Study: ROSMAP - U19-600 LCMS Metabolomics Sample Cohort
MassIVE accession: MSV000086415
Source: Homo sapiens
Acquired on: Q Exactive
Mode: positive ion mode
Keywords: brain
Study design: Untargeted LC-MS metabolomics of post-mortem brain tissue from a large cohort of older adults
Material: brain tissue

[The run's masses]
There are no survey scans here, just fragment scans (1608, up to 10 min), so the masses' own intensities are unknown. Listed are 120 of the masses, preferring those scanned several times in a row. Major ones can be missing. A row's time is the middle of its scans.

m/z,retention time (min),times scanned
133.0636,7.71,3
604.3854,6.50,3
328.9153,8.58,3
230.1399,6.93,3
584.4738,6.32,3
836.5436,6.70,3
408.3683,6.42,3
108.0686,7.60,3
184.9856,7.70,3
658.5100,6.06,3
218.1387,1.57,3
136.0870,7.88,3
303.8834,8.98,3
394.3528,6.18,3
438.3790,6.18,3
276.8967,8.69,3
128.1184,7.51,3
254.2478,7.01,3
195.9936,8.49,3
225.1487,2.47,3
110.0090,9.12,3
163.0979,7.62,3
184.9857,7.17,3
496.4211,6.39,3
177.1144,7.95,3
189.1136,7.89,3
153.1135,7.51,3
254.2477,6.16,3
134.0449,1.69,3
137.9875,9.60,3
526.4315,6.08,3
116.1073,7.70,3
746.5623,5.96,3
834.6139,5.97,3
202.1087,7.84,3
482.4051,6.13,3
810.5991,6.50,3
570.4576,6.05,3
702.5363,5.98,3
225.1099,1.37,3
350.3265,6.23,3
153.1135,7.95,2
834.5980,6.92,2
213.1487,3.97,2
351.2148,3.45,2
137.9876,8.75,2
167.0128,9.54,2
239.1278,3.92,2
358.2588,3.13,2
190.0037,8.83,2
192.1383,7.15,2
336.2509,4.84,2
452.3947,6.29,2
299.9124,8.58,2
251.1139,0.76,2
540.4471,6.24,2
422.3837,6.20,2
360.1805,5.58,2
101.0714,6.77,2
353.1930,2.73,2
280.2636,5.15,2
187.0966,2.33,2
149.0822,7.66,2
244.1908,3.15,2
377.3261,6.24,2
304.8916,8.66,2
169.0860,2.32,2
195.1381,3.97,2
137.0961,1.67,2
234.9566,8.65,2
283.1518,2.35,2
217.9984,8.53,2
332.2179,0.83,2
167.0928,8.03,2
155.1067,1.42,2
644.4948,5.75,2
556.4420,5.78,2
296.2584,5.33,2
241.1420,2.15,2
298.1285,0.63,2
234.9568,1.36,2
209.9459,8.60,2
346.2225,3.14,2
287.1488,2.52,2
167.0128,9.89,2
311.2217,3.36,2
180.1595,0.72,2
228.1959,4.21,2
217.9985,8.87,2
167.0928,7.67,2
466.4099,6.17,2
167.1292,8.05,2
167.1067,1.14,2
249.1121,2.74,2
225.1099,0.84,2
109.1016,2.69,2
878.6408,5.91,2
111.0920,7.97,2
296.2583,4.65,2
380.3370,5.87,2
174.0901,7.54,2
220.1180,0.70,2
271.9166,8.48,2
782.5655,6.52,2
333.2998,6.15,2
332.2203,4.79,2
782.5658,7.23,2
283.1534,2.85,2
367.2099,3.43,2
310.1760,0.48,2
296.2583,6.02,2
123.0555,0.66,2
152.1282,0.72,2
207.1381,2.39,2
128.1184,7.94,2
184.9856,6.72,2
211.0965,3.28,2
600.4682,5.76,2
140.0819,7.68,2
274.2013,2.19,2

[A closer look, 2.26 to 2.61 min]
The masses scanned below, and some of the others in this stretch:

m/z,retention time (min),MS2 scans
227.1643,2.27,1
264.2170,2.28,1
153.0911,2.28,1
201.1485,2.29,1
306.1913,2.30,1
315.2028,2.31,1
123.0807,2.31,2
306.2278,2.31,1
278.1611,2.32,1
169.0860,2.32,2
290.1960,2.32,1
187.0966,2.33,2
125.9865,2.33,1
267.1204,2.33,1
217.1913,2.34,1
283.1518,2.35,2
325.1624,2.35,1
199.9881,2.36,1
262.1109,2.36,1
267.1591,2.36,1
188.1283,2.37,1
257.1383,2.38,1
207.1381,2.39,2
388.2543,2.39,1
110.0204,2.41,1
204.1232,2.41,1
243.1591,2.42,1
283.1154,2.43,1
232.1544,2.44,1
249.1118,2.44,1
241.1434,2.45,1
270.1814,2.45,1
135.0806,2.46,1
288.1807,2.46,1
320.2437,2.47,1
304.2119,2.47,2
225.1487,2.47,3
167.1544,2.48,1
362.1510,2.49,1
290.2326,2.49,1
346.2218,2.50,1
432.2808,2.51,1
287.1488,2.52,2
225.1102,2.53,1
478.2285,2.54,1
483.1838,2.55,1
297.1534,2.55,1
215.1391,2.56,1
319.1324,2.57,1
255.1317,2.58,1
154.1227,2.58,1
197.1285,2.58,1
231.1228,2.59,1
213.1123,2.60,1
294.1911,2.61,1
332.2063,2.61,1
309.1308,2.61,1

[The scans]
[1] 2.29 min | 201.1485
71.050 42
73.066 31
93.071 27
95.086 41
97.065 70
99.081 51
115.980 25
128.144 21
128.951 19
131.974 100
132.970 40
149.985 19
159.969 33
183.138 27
C11H21O3+; most likely C11H20O3 as [M+H]+. No structure assigned.
Peak formulas, by exact mass:
183.138 C11H19O2+ (H2O lost)
99.081 C6H11O+
97.065 C6H9O+
95.086 C7H11+
93.071 C7H9+
73.066 C4H9O+
71.050 C4H7O+

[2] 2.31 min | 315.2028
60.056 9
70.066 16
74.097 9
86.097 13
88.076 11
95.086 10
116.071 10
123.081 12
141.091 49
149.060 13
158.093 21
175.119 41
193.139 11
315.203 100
C14H27N4O4+; most likely C14H26N4O4 as [M+H]+. No structure assigned. Likely class: Carboxylic acids and derivatives.
Peak formulas, by exact mass:
315.203 C14H27N4O4+ precursor
175.119 C6H15N4O2+
158.093 C6H12N3O2+
149.060 C9H9O2+
141.091 C8H13O2+
123.081 C8H11O+
116.071 C5H10NO2+
95.086 C7H11+
88.076 C4H10NO+
86.097 C5H12N+
74.097 C4H12N+
70.066 C4H8N+

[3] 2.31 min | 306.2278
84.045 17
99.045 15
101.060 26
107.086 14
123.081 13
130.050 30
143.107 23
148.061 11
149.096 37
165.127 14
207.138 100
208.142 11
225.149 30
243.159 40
Ion formula probably C15H32NO5+.
Peak formulas, by exact mass:
243.159 C13H23O4+
225.149 C13H21O3+
207.138 C13H19O2+
165.127 C11H17O+
149.096 C10H13O+
143.107 C8H15O2+
123.081 C8H11O+
107.086 C8H11+
101.060 C5H9O2+
99.045 C5H7O2+

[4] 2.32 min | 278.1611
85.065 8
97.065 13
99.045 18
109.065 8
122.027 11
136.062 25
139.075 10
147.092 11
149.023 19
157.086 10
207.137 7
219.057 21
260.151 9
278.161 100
Mass differences fit H2O to 260.151. By mass alone: 147.092 C9H11N2+, 136.062 C5H6N5+, 99.045 C5H7O2+, 97.065 C6H9O+, 85.065 C5H9O+. Formula: undetermined. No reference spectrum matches.

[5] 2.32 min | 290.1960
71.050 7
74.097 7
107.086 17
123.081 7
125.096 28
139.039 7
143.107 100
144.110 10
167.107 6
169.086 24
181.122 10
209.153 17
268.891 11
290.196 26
C14H28NO5+; most likely C14H24O5 as [M+NH4]+. No structure assigned.
Peak formulas, by exact mass:
290.196 C14H28NO5+ precursor
209.153 C13H21O2+
181.122 C11H17O2+
143.107 C8H15O2+
139.039 C7H7O3+
125.096 C8H13O+
123.081 C8H11O+
107.086 C8H11+
71.050 C4H7O+

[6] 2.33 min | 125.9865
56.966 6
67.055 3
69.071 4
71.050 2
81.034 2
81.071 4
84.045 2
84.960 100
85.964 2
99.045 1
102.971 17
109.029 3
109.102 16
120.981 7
Probably not a sample metabolite as such: calcium adduct ion, CaC3H4NO2+.

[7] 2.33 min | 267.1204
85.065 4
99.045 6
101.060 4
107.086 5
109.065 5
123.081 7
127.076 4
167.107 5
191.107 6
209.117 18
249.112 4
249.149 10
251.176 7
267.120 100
C12H20NaO5+; most likely C12H20O5 as [M+Na]+. No structure assigned. A better scan would help confirm this.
Peak formulas, by exact mass:
267.120 C12H20NaO5+ precursor
209.117 C12H17O3+
191.107 C12H15O2+
167.107 C10H15O2+
127.076 C7H11O2+
123.081 C8H11O+
109.065 C7H9O+
107.086 C8H11+
101.060 C5H9O2+
99.045 C5H7O2+
85.065 C5H9O+

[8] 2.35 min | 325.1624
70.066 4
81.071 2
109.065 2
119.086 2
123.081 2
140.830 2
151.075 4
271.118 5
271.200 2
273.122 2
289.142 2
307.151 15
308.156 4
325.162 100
Mass differences fit 2 H2O to 289.142. By mass alone: 123.081 C8H11O+, 119.086 C9H11+, 109.065 C7H9O+. Formula: undetermined. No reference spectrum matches.

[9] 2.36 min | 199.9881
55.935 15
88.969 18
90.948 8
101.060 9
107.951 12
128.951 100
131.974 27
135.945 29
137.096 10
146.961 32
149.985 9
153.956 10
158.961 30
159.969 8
Reads as inorganic or metal-containing ion.

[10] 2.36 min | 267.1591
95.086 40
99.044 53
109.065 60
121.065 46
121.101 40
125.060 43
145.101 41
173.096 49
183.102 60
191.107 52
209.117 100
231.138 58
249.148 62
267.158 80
Mass differences fit H2O to 249.148, 2 H2O to 231.138, C6H10O4 to 121.101. By mass alone: 145.101 C11H13+, 125.060 C7H9O2+, 121.101 C9H13+, 121.065 C8H9O+, 109.065 C7H9O+, 99.044 C5H7O2+, 95.086 C7H11+. Formula: undetermined. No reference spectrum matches.

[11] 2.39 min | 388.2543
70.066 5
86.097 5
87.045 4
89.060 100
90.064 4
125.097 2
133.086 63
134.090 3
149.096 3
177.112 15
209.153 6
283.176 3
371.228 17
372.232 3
[M+NH4]+ of C16H34O9, probably Octaethylene glycol, OCCOCCOCCOCCOCCOCCOCCOCCO. Likely class: Organooxygen compounds.
Peak formulas, by exact mass:
371.228 C16H35O9+ (NH3 lost)
209.153 C13H21O2+
177.112 C8H17O4+
133.086 C6H13O3+
89.060 C4H9O2+
Possible structures for C16H34O9 [M+NH4]+ (probability):
Octaethylene glycol, OCCOCCOCCOCCOCCOCCOCCOCCO, p=0.88
something else, p=0.12

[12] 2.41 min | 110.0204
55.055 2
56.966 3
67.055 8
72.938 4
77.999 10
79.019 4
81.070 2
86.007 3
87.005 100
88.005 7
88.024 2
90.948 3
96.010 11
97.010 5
Reads as inorganic or metal-containing ion. A better scan would help confirm this.

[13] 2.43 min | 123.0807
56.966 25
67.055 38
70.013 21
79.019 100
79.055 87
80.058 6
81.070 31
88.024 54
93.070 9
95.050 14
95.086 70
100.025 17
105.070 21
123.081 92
C8H11O+; most likely C8H10O as [M+H]+. No structure assigned.
Peak formulas, by exact mass:
123.081 C8H11O+ precursor
105.070 C8H9+ (H2O lost)
95.086 C7H11+ (CO lost)
95.050 C6H7O+ (C2H4 lost)
93.070 C7H9+ (CH2O lost)
81.070 C6H9+ (C2H2O lost)
79.055 C6H7+ (C2H4O lost)
79.019 C5H3O+ (C3H8 lost)
67.055 C5H7+ (C3H4O lost)

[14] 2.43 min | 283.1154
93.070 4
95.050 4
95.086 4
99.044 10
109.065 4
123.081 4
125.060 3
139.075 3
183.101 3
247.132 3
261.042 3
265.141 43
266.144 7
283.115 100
Ion formula probably C12H20NaO6+. This ion alone may not settle the call.

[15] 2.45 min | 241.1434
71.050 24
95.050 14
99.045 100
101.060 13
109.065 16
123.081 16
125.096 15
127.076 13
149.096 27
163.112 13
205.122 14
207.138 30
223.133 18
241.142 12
C13H21O4+; most likely C13H20O4 as [M+H]+. No structure assigned.
Peak formulas, by exact mass:
241.142 C13H21O4+ precursor
223.133 C13H19O3+ (H2O lost)
205.122 C13H17O2+ (2 H2O lost)
163.112 C11H15O+ (C2H6O3 lost)
149.096 C10H13O+ (C3H8O3 lost)
127.076 C7H11O2+
125.096 C8H13O+
123.081 C8H11O+
109.065 C7H9O+
101.060 C5H9O2+
99.045 C5H7O2+
95.050 C6H7O+
71.050 C4H7O+

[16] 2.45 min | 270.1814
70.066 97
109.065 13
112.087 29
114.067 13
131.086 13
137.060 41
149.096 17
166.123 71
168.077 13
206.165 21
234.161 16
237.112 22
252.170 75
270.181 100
Ion formula probably C13H24N3O3+.
Peak formulas, by exact mass:
270.181 C13H24N3O3+ precursor
252.170 C13H22N3O2+ (H2O lost)
234.161 C13H20N3O+ (2 H2O lost)
206.165 C12H20N3+ (CH2O2 + H2O lost)
168.077 C7H10N3O2+
166.123 C10H16NO+
149.096 C10H13O+
137.060 C8H9O2+
131.086 C10H11+
114.067 C4H8N3O+
112.087 C5H10N3+
109.065 C7H9O+
70.066 C4H8N+

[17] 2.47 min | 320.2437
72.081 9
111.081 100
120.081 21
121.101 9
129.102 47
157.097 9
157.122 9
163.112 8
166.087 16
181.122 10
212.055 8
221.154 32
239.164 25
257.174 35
Ion formula probably C16H34NO5+.
Peak formulas, by exact mass:
239.164 C14H23O3+
221.154 C14H21O2+
166.087 C9H12NO2+
163.112 C11H15O+
157.122 C9H17O2+
121.101 C9H13+
111.081 C7H11O+

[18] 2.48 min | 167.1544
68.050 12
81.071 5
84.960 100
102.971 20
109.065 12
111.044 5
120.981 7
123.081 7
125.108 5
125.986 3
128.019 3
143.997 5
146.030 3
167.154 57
The ion is C10H19N2+. This ion alone may not settle the call. Some main peaks are unassigned, so the spectrum may be mixed.

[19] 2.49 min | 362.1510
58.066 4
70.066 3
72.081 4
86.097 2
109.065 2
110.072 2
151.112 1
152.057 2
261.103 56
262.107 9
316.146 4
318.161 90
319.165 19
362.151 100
Levofloxacin, CC1COc2c(N3CCN(C)CC3)c(F)cc3c(=O)c(C(=O)O)cn1c23; C18H20FN3O4, [M+H]+. No standard was run.

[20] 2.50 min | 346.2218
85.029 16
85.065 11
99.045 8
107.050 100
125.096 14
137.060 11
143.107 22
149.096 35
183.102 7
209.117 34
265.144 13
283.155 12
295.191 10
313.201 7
Ion formula probably C17H32NO6+. A better scan would help confirm this.
Peak formulas, by exact mass:
283.155 C15H23O5+
265.144 C15H21O4+
183.102 C10H15O3+
149.096 C10H13O+
143.107 C8H15O2+
137.060 C8H9O2+
125.096 C8H13O+
107.050 C7H7O+
99.045 C5H7O2+
85.065 C5H9O+
85.029 C4H5O2+

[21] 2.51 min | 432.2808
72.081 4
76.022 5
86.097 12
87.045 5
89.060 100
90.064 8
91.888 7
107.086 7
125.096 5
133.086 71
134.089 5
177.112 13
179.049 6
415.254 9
[M+NH4]+ of C18H38O10, probably Nonaethylene glycol, OCCOCCOCCOCCOCCOCCOCCOCCOCCO. Likely class: Organooxygen compounds.
Peak formulas, by exact mass:
177.112 C8H17O4+
133.086 C6H13O3+
125.096 C8H13O+
107.086 C8H11+
89.060 C4H9O2+
87.045 C4H7O2+
Possible structures for C18H38O10 [M+NH4]+ (probability):
Nonaethylene glycol, OCCOCCOCCOCCOCCOCCOCCOCCOCCO, p=0.85
something else, p=0.15

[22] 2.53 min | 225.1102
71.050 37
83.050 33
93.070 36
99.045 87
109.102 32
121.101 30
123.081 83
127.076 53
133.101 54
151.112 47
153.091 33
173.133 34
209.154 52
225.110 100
Ion formula probably C10H18NaO4+. This spectrum alone may not be enough to confirm it.
Peak formulas, by exact mass:
225.110 C10H18NaO4+ precursor
153.091 C9H13O2+
151.112 C10H15O+
133.101 C10H13+
127.076 C7H11O2+ (C3H7NaO2 lost)
123.081 C8H11O+
121.101 C9H13+
109.102 C8H13+
99.045 C5H7O2+
93.070 C7H9+
83.050 C5H7O+
71.050 C4H7O+

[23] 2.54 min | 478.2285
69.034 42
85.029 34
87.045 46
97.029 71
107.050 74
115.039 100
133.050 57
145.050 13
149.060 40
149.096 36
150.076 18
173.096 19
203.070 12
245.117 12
Level 2: C21H32O11 | [M+NH4]+ | CC(CCc1ccc(O)cc1)OC1OC(COC2OCC(O)(CO)C2O)C(O)C(O)C1O Regioisomers cannot be ruled out by MS2. Compound class: Lipids and lipid-like molecules > Fatty Acyls.
Peak formulas, by exact mass:
245.117 C15H17O3+
203.070 C12H11O3+
173.096 C12H13O+
150.076 C5H12NO4+
149.096 C10H13O+
149.060 C9H9O2+
145.050 C6H9O4+
133.050 C5H9O4+
115.039 C5H7O3+
107.050 C7H7O+
97.029 C5H5O2+
87.045 C4H7O2+
85.029 C4H5O2+
69.034 C4H5O+

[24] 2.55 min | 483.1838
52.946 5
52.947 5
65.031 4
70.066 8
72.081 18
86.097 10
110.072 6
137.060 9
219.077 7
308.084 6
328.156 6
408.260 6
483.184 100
Comes out with scan 23, and together they fit one molecule, C21H32O11, as [M+NH4]+ there and [M+Na]+ here. Without that clue: By mass alone: 110.072 C5H8N3+, 86.097 C5H12N+. Formula: undetermined. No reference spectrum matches.

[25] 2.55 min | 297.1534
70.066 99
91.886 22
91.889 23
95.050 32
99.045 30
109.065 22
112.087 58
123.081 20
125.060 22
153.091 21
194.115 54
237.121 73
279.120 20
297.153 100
By mass alone: 125.060 C7H9O2+, 123.081 C8H11O+, 112.087 C5H10N3+, 109.065 C7H9O+, 99.045 C5H7O2+, 95.050 C6H7O+. Formula: undetermined. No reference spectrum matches.

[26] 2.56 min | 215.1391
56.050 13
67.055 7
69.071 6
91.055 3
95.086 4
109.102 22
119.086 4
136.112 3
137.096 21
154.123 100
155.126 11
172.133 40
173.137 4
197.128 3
[M+H]+ of C10H18N2O3, probably Dethiobiotin, CC1NC(=O)NC1CCCCCC(=O)O.
Peak formulas, by exact mass:
172.133 C9H18NO2+ (HNCO lost)
154.123 C9H16NO+ (CH3NO2 lost)
137.096 C9H13O+ (CH6N2O2 lost)
119.086 C9H11+
109.102 C8H13+
69.071 C5H9+
67.055 C5H7+
56.050 C3H6N+
Possible structures for C10H18N2O3 [M+H]+ (probability):
Dethiobiotin, CC1NC(=O)NC1CCCCCC(=O)O, p=0.78
something else, p=0.22

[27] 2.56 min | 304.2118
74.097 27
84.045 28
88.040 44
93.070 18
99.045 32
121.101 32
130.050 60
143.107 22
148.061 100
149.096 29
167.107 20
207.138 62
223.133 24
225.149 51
Ion formula probably C15H30NO5+.
Peak formulas, by exact mass:
225.149 C13H21O3+
223.133 C13H19O3+
207.138 C13H19O2+
167.107 C10H15O2+
149.096 C10H13O+
143.107 C8H15O2+
121.101 C9H13+
99.045 C5H7O2+
93.070 C7H9+

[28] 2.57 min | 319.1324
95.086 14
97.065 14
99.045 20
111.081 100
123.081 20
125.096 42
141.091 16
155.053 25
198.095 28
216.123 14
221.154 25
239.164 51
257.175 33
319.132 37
Ion formula probably C13H23N2O5S+.
Peak formulas, by exact mass:
319.132 C13H23N2O5S+ precursor
216.123 C10H18NO4+
198.095 C10H16NOS+
155.053 C8H11OS+
141.091 C8H13O2+
125.096 C8H13O+
123.081 C8H11O+
111.081 C7H11O+
99.045 C5H7O2+
97.065 C6H9O+
95.086 C7H11+
Possible structures for C13H22N2O5S [M+H]+ (probability):
O=C(O)CCCCCCC1NC(C(=O)NCC(=O)O)CS1 (in silico), p=0.12
something else, p=0.88

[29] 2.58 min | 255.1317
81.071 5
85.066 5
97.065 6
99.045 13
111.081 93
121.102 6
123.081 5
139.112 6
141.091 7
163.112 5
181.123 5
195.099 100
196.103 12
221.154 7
By mass alone: 141.091 C8H13O2+, 111.081 C7H11O+, 99.045 C5H7O2+, 97.065 C6H9O+, 81.071 C6H9+. Formula: undetermined. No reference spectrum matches.

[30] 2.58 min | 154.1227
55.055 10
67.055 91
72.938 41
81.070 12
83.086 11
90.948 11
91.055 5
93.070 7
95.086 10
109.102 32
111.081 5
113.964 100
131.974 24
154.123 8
The ion is C9H16NO+. Some main peaks are unassigned, so the spectrum may be mixed.

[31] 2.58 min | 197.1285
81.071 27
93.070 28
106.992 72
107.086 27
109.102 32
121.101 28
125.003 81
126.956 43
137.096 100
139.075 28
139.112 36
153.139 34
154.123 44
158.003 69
Ion formula probably C10H17N2O2+.
Peak formulas, by exact mass:
154.123 C9H16NO+ (HNCO lost)
153.139 C9H17N2+ (CO2 lost)
139.112 C9H15O+ (CH2N2O lost)
139.075 C8H11O2+ (C2H6N2 lost)
137.096 C9H13O+ (CH4N2O lost)
121.101 C9H13+ (CH4N2O2 lost)
109.102 C8H13+ (C2H4N2O2 lost)
107.086 C8H11+ (C2H6N2O2 lost)
93.070 C7H9+
81.071 C6H9+

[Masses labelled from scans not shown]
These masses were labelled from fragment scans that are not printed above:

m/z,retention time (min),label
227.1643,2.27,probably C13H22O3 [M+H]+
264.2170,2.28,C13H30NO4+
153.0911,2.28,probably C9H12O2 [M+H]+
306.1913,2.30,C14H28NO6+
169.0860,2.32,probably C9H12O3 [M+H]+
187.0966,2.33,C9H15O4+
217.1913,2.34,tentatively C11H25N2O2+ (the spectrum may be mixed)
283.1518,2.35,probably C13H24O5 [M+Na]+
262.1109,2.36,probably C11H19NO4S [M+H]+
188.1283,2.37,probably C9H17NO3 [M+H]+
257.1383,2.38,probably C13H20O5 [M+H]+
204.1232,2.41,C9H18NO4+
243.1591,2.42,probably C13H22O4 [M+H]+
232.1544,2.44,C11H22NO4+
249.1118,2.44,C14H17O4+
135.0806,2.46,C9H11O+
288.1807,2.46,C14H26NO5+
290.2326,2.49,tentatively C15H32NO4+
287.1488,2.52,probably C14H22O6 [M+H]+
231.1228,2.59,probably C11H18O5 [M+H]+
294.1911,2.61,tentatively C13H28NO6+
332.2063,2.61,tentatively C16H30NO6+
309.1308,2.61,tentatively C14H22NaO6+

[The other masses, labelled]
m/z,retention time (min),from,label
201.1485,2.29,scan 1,probably C11H20O3 [M+H]+
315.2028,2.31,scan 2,probably C14H26N4O4 [M+H]+
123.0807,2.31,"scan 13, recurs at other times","probably C8H10O [M+H]+ (perhaps background, or a peak's tail)"
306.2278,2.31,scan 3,tentatively C15H32NO5+
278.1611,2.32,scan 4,unknown
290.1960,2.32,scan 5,probably C14H24O5 [M+NH4]+
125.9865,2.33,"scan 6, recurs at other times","probably a calcium adduct ion (perhaps background, or a peak's tail)"
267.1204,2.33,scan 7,probably C12H20O5 [M+Na]+
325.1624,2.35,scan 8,unknown
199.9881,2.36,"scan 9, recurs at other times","probably an inorganic or metal-containing ion (perhaps background, or a peak's tail)"
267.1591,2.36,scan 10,unknown
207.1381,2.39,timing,probably [M+H-2H2O]+ of the molecule that gives 243.1591 (C13H22O4)
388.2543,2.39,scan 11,"likely Octaethylene glycol, C16H34O9 [M+NH4]+, usually a lab contaminant"
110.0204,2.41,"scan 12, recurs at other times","probably an inorganic or metal-containing ion (perhaps background, or a peak's tail)"
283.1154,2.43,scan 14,tentatively C12H20NaO6+
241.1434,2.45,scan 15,probably C13H20O4 [M+H]+
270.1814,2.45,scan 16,tentatively C13H24N3O3+
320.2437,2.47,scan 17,tentatively C16H34NO5+
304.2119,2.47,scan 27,tentatively C15H30NO5+
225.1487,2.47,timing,probably [M+H-H2O]+ of the molecule that gives 243.1591 (C13H22O4)
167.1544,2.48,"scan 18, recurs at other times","probably C10H19N2+ (the spectrum may be mixed) (perhaps background, or a peak's tail)"
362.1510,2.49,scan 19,"likely Levofloxacin, C18H20FN3O4 [M+H]+"
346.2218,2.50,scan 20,tentatively C17H32NO6+
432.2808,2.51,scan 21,"likely Nonaethylene glycol, C18H38O10 [M+NH4]+, usually a lab contaminant"
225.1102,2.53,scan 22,tentatively C10H18NaO4+
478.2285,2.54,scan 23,"putatively CC(CCc1ccc(O)cc1)OC1OC(COC2OCC(O)(CO)C2O)C(O)C(O)C1O or an isomer, C21H32O11 [M+NH4]+"
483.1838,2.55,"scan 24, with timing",probably [M+Na]+ of the molecule that gives 478.2285 (C21H32O11)
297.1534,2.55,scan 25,unknown
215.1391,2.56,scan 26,"likely Dethiobiotin, C10H18N2O3 [M+H]+"
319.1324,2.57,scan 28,tentatively C13H23N2O5S+
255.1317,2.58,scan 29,unknown
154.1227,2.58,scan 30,probably C9H16NO+ (the spectrum may be mixed)
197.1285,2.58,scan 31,tentatively C10H17N2O2+
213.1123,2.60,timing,probably [M+H-H2O]+ of the molecule that gives 231.1228 (C11H18O5)

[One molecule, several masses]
- At 2.42 min, 3 masses probably come from one molecule, C13H22O4: 243.1591 [M+H]+, 225.1487 [M+H-H2O]+ and 207.1381 [M+H-2H2O]+.
- At 2.54 min, 2 masses probably come from one molecule, putatively CC(CCc1ccc(O)cc1)OC1OC(COC2OCC(O)(CO)C2O)C(O)C(O)C1O or an isomer (C21H32O11): 478.2285 [M+NH4]+ and 483.1838 [M+Na]+.
- At 2.59 min, 2 masses probably come from one molecule, C11H18O5: 231.1228 [M+H]+ and 213.1123 [M+H-H2O]+.